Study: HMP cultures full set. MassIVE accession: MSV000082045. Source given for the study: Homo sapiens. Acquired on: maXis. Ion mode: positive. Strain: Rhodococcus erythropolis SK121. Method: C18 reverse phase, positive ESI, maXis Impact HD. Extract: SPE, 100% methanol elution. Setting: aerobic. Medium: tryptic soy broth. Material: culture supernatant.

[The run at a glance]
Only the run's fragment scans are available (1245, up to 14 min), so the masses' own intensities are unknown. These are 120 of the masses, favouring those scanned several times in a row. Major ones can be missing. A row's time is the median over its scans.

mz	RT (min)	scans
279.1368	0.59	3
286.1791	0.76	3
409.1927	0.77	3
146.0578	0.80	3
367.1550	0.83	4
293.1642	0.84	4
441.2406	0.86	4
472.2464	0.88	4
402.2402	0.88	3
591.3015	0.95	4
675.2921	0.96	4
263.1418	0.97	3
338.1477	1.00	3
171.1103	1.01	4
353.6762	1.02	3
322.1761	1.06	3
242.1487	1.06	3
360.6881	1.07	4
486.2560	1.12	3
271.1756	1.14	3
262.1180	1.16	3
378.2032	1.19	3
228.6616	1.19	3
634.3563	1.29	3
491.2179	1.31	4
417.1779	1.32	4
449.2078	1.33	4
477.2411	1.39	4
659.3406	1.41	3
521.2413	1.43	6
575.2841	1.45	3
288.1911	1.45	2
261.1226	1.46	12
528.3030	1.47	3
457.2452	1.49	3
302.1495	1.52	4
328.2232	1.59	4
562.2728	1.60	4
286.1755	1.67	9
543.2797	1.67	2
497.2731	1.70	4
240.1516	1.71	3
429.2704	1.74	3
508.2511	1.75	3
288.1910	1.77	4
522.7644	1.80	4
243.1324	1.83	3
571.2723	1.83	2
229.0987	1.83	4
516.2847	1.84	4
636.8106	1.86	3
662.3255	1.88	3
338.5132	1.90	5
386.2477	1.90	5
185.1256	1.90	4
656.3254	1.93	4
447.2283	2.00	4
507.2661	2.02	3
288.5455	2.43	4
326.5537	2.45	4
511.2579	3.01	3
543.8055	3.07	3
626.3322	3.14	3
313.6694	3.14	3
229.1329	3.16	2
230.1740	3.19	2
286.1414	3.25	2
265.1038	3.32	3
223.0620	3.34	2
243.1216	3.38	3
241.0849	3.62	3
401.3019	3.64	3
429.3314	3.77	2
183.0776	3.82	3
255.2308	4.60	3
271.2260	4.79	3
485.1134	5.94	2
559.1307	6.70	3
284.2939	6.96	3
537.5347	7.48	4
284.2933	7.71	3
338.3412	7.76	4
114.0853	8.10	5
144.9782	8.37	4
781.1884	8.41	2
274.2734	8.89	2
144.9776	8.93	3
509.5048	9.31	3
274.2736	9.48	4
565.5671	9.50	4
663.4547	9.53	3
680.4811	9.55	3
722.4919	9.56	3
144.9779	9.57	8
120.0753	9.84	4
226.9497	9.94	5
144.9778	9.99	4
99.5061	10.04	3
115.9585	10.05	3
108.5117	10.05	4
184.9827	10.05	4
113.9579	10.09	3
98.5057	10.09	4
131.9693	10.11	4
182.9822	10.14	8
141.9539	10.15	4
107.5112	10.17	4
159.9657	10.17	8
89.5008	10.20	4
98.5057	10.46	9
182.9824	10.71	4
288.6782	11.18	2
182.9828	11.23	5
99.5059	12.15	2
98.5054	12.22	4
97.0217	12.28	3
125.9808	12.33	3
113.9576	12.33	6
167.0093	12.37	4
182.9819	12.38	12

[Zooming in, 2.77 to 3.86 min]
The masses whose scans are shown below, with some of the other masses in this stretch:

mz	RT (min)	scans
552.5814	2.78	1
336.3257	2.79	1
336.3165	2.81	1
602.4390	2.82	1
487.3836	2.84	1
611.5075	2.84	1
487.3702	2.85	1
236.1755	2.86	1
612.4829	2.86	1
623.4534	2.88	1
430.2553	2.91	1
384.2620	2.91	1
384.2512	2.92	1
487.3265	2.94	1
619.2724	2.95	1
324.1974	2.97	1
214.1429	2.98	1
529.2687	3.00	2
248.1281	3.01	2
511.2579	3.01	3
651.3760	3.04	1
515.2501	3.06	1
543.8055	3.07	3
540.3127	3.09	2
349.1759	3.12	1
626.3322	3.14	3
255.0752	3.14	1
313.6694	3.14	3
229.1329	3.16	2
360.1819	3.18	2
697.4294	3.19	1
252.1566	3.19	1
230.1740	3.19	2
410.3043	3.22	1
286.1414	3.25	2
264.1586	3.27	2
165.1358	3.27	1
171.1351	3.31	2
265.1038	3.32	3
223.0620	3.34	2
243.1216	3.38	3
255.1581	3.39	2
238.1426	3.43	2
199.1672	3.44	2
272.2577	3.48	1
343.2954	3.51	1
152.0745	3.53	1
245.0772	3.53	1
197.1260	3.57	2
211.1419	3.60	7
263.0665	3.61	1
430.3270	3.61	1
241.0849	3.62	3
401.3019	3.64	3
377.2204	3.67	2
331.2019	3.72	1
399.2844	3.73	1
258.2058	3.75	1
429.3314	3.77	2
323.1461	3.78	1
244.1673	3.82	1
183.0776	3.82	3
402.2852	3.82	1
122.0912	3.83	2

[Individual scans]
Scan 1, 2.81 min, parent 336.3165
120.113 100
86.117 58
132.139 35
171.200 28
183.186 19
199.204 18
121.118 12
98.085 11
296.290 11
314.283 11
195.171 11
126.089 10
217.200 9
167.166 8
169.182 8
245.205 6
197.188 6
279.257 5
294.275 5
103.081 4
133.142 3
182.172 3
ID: Low-mass fragments fit 132.139 C7H18NO+, 120.113 C4H14N3O+.

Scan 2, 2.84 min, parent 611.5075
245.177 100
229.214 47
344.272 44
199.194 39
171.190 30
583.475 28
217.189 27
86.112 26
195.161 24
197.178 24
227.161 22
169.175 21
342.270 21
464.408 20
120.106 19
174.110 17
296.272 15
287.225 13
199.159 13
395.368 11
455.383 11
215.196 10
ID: Mass differences fit C2H4 to 583.475.

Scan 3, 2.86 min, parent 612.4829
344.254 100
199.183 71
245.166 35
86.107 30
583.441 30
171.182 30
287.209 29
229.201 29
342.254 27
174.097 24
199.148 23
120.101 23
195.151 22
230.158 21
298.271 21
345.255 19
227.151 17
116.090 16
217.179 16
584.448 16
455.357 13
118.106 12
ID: Mass differences fit C2H4 to 584.448. Low-mass fragments fit 120.101 C5H14NO2+.

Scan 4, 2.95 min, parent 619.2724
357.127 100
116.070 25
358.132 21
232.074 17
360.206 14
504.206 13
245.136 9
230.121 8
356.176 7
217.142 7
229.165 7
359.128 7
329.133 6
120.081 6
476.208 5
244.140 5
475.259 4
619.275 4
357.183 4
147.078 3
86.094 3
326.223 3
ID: Low-mass fragments fit 120.081 C8H10N+, 116.070 C5H10NO2+.

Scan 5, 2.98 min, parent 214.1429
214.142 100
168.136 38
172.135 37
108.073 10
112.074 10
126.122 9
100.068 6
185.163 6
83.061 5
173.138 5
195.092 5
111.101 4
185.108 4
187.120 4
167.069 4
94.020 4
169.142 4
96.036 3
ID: Tentative composition C11H20NO3+.

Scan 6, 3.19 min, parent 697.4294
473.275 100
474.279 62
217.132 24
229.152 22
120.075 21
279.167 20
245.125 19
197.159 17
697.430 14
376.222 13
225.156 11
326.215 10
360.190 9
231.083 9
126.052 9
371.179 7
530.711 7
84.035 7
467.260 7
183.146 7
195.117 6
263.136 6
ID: Ion C37H57N6O7+, likely [M+H]+ of C37H56N6O7; structure open. Likely class: Polypeptides. A better scan would help confirm this.
Assigned peaks:
697.430 = C37H57N6O7+ (precursor)
474.279 = C34H36NO+
376.222 = C20H30N3O4+
360.190 = C19H26N3O4+
231.083 = C6H11N6O4+
225.156 = C7H21N4O4+
195.117 = C15H15+

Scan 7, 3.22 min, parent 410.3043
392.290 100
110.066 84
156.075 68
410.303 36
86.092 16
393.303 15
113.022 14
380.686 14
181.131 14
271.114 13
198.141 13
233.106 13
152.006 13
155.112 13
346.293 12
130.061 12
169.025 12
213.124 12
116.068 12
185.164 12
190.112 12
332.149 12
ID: Tentative composition C27H40NO2+. Much of the strong signal is not assigned to this ion.

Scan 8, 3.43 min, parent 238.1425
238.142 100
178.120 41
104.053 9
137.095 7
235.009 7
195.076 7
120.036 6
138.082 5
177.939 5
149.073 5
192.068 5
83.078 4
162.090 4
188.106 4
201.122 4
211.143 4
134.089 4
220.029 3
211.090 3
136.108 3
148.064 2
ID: The ion is C13H20NO3+. A better scan would help confirm this.

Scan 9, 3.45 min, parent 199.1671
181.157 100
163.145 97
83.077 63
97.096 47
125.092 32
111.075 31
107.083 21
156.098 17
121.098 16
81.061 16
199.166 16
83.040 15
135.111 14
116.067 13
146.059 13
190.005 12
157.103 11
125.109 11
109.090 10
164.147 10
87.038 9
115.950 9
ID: Mass differences fit H2O to 181.157, 2 H2O to 163.145.

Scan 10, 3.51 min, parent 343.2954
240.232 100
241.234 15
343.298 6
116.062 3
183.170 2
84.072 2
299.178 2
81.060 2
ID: The ion is C19H39N2O3+. Likely class: Carboxylic acids and derivatives. A better scan would help confirm this.
Assigned peaks:
343.298 = C19H39N2O3+ (precursor)
240.232 = C15H30NO+

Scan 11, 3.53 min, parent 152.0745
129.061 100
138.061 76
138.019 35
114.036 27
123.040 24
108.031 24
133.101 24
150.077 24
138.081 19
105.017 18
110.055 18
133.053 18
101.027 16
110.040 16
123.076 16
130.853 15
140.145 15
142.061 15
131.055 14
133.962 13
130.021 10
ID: No confident match or formula.

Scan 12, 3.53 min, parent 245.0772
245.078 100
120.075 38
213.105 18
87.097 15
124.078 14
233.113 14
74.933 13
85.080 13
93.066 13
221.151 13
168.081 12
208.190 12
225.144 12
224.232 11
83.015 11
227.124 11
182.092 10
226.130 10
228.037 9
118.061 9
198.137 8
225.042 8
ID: The ion is C12H14NaO4+. This ion alone may not settle the call.

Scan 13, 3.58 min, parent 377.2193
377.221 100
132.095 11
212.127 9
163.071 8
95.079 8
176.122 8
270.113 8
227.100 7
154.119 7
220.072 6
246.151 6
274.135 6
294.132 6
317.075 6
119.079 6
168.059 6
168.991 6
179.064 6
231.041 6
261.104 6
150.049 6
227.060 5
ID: Tentative composition C22H30N2NaO2+. This ion alone may not settle the call.

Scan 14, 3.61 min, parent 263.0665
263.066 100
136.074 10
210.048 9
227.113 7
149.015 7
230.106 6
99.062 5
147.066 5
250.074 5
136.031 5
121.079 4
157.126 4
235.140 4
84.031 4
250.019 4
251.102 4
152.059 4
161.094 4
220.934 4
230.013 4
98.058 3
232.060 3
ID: Tentative composition C15H12NaO3+. This ion alone may not settle the call.

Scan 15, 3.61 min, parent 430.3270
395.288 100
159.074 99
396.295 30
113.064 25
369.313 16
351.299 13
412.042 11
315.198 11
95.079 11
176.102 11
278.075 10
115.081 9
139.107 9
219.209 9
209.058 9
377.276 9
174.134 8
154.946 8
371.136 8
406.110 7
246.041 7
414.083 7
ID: The ion is C22H44N3O5+.

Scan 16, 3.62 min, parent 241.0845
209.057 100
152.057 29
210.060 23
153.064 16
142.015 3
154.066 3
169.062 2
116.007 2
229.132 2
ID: The ion is C15H13O3+. A better scan would help confirm this. Much of the strong signal is not assigned to this ion.

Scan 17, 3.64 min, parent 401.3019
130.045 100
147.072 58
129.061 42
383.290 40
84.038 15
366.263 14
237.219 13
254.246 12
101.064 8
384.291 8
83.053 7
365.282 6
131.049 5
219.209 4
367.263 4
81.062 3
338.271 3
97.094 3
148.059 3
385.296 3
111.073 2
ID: Mass differences fit H2O to 383.290, H2O + NH3 to 366.263.

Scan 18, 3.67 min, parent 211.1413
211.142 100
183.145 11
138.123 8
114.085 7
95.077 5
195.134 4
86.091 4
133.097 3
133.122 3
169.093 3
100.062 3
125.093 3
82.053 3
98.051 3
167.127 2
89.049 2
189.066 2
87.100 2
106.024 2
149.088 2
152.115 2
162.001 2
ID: Mass differences fit CO to 183.145, C3H6 to 169.093. Low-mass fragments fit 133.122 C7H17O2+.

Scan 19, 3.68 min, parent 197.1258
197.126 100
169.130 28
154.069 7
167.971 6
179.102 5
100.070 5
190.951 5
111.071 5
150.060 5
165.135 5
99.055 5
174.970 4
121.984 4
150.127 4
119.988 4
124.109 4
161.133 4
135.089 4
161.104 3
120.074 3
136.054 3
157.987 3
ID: Mass differences fit CO to 169.130, 2 H2O to 161.104. Low-mass fragments fit 150.127 C10H16N+.

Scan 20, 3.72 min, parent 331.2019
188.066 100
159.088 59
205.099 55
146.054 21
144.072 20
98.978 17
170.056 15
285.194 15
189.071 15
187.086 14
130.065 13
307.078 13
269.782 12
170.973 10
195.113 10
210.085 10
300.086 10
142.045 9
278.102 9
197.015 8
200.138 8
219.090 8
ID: The ion is C19H27N2O3+. Much of the strong signal is not assigned to this ion.

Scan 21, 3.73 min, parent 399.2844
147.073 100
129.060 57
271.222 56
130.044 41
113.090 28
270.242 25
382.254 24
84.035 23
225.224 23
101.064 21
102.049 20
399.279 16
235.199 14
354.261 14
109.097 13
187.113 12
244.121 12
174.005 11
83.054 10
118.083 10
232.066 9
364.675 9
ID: Tentative composition C21H39N2O5+. Much of the strong signal is not assigned to this ion.

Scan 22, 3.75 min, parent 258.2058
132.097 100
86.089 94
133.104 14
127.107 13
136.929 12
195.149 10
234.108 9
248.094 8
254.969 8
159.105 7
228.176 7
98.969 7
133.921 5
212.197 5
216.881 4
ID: Tentative composition C14H28NO3+. Much of the strong signal is not assigned to this ion.

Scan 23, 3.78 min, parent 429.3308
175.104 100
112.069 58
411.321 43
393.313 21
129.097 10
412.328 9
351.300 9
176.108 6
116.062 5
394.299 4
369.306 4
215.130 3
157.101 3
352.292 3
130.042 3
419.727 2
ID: Ion C23H45N2O5+, likely [M+H]+ of C23H44N2O5; structure open. Much of the strong signal is not assigned to this ion.

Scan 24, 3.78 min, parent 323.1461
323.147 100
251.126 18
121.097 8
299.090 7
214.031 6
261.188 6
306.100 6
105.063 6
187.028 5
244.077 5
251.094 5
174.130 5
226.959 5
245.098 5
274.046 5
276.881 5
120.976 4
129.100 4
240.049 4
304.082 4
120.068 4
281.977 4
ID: Mass differences fit C6H6 to 245.098, C8H13NO5 to 120.068.

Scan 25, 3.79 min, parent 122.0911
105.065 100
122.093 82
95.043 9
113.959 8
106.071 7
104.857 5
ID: Mass differences fit NH3 to 105.065. Low-mass fragments fit 105.065 C3H9N2O2+.

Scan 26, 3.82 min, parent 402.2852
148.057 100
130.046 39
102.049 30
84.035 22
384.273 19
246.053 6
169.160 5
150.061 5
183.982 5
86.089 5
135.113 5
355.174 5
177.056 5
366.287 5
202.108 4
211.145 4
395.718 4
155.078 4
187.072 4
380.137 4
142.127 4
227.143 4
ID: Ion C21H40NO6+, likely [M+H]+ of C21H39NO6; structure open. Much of the strong signal is not assigned to this ion.

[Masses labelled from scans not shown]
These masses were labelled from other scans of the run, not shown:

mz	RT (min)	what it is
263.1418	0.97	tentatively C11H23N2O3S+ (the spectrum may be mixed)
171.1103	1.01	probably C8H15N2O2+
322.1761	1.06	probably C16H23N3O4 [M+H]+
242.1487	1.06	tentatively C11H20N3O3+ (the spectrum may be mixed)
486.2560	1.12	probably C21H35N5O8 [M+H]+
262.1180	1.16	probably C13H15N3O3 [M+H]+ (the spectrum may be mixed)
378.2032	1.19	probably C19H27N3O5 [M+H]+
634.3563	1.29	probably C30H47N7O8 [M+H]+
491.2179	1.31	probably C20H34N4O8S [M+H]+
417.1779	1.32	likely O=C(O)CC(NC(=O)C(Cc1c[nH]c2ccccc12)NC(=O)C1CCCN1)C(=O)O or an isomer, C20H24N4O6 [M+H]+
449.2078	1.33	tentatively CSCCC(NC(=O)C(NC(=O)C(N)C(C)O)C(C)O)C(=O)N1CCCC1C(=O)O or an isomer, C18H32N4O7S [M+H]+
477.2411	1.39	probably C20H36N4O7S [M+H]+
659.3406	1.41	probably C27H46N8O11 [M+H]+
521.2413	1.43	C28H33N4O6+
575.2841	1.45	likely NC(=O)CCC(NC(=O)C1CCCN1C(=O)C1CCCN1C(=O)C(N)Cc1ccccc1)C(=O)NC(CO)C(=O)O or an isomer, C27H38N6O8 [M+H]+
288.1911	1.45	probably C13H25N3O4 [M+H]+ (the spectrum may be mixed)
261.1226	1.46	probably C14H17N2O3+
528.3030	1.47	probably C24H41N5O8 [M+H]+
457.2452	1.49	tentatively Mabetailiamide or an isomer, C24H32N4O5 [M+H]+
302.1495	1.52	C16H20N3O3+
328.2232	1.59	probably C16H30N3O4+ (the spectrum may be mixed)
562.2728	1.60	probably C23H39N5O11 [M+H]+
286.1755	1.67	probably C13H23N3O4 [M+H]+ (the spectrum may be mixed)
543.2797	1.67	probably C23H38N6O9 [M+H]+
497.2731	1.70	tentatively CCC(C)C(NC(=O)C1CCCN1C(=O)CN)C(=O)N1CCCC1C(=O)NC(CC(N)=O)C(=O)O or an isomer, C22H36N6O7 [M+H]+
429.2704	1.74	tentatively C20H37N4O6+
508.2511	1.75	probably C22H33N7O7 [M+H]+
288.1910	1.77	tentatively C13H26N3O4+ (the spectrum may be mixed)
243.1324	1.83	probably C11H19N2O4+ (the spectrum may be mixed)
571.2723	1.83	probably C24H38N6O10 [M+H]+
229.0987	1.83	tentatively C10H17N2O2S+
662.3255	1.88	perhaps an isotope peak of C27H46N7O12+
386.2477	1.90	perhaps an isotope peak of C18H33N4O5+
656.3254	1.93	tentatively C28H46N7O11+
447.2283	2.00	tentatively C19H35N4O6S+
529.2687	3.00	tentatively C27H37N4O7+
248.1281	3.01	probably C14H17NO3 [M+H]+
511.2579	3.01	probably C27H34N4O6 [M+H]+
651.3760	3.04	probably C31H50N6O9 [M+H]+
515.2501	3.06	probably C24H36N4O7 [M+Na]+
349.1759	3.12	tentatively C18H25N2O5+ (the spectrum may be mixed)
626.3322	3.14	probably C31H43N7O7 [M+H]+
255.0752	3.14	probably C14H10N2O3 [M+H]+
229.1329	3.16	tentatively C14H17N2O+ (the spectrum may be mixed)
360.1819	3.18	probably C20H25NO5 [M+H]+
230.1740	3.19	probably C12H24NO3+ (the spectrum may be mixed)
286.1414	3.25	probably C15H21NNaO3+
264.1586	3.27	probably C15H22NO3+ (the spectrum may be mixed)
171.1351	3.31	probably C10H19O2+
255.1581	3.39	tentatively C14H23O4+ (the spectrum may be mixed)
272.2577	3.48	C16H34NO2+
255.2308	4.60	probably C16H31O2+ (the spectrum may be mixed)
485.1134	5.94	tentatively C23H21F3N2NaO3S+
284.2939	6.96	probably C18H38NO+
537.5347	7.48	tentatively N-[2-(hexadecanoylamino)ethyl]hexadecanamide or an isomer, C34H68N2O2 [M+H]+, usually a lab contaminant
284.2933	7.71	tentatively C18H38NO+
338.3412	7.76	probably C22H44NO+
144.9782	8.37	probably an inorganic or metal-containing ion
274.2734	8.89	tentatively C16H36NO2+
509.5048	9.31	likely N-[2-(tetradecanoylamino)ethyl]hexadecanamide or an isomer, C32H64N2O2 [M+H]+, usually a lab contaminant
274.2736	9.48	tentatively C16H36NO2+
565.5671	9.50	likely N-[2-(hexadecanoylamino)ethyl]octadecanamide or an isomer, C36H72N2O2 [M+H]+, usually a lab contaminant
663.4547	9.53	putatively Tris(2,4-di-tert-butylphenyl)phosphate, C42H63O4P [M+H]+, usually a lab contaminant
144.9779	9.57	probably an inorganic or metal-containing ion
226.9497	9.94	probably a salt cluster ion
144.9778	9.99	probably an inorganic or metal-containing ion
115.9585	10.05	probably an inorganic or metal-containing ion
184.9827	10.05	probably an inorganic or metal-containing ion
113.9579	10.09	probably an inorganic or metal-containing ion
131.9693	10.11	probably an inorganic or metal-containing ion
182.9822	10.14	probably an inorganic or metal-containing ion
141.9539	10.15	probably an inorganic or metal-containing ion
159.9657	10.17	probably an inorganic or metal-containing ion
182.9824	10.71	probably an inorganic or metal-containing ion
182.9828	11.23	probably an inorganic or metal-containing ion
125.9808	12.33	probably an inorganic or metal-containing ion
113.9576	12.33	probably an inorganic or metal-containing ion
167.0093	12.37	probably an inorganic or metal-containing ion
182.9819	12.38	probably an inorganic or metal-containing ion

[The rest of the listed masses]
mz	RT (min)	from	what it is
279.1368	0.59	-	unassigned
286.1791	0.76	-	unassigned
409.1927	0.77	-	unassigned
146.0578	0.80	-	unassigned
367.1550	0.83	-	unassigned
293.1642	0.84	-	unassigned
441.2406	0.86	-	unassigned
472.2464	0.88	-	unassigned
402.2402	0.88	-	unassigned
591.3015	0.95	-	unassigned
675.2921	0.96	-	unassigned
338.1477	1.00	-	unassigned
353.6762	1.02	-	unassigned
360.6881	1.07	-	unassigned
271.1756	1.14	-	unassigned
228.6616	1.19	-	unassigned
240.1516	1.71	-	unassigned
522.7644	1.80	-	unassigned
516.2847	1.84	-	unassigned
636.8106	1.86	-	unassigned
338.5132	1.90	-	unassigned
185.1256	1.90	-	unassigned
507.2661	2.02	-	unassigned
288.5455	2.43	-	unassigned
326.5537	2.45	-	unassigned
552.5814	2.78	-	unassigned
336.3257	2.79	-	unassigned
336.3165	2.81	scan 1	unassigned
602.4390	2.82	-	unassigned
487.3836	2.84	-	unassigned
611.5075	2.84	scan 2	unassigned
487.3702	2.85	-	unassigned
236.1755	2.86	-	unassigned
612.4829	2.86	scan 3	unassigned
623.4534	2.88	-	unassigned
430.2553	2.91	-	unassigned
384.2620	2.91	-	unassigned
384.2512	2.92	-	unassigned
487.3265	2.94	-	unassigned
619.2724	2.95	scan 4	unassigned
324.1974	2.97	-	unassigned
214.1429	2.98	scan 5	tentatively C11H20NO3+
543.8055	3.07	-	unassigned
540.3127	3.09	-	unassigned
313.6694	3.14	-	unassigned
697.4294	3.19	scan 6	probably C37H56N6O7 [M+H]+
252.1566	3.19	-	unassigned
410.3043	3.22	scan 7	tentatively C27H40NO2+ (the spectrum may be mixed)
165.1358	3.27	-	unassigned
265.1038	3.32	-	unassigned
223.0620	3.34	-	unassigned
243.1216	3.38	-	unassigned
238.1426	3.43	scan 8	probably C13H20NO3+
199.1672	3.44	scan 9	unassigned
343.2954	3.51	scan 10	probably C19H39N2O3+
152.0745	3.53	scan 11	unassigned
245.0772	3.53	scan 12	probably C12H14NaO4+
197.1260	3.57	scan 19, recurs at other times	unassigned (perhaps background, or a peak's tail)
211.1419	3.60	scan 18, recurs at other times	unassigned (perhaps background, or a peak's tail)
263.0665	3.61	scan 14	tentatively C15H12NaO3+
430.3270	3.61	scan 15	probably C22H44N3O5+
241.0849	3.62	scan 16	probably C15H13O3+ (the spectrum may be mixed)
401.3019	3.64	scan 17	unassigned
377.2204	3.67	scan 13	tentatively C22H30N2NaO2+
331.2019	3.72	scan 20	probably C19H27N2O3+ (the spectrum may be mixed)
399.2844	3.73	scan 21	tentatively C21H39N2O5+ (the spectrum may be mixed)
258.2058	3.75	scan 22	tentatively C14H28NO3+ (the spectrum may be mixed)
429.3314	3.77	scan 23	probably C23H44N2O5 [M+H]+ (the spectrum may be mixed)
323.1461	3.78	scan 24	unassigned
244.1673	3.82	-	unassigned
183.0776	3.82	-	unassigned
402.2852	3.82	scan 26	probably C21H39NO6 [M+H]+ (the spectrum may be mixed)
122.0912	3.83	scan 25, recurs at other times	unassigned (perhaps background, or a peak's tail)
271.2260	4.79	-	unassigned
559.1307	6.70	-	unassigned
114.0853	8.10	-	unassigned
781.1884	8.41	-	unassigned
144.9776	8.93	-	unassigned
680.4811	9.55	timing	probably [M+NH4]+ of the molecule that gives 663.4547 (putatively Tris(2,4-di-tert-butylphenyl)phosphate), usually a lab contaminant
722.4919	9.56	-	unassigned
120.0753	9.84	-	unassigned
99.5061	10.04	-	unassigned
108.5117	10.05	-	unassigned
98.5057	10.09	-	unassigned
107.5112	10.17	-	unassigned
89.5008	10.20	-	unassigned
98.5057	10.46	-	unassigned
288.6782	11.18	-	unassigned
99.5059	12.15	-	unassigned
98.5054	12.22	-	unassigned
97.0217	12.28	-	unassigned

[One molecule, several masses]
- At 9.53 min, 2 masses probably come from one molecule, putatively Tris(2,4-di-tert-butylphenyl)phosphate (C42H63O4P), usually a lab contaminant: 663.4547 [M+H]+ and 680.4811 [M+NH4]+.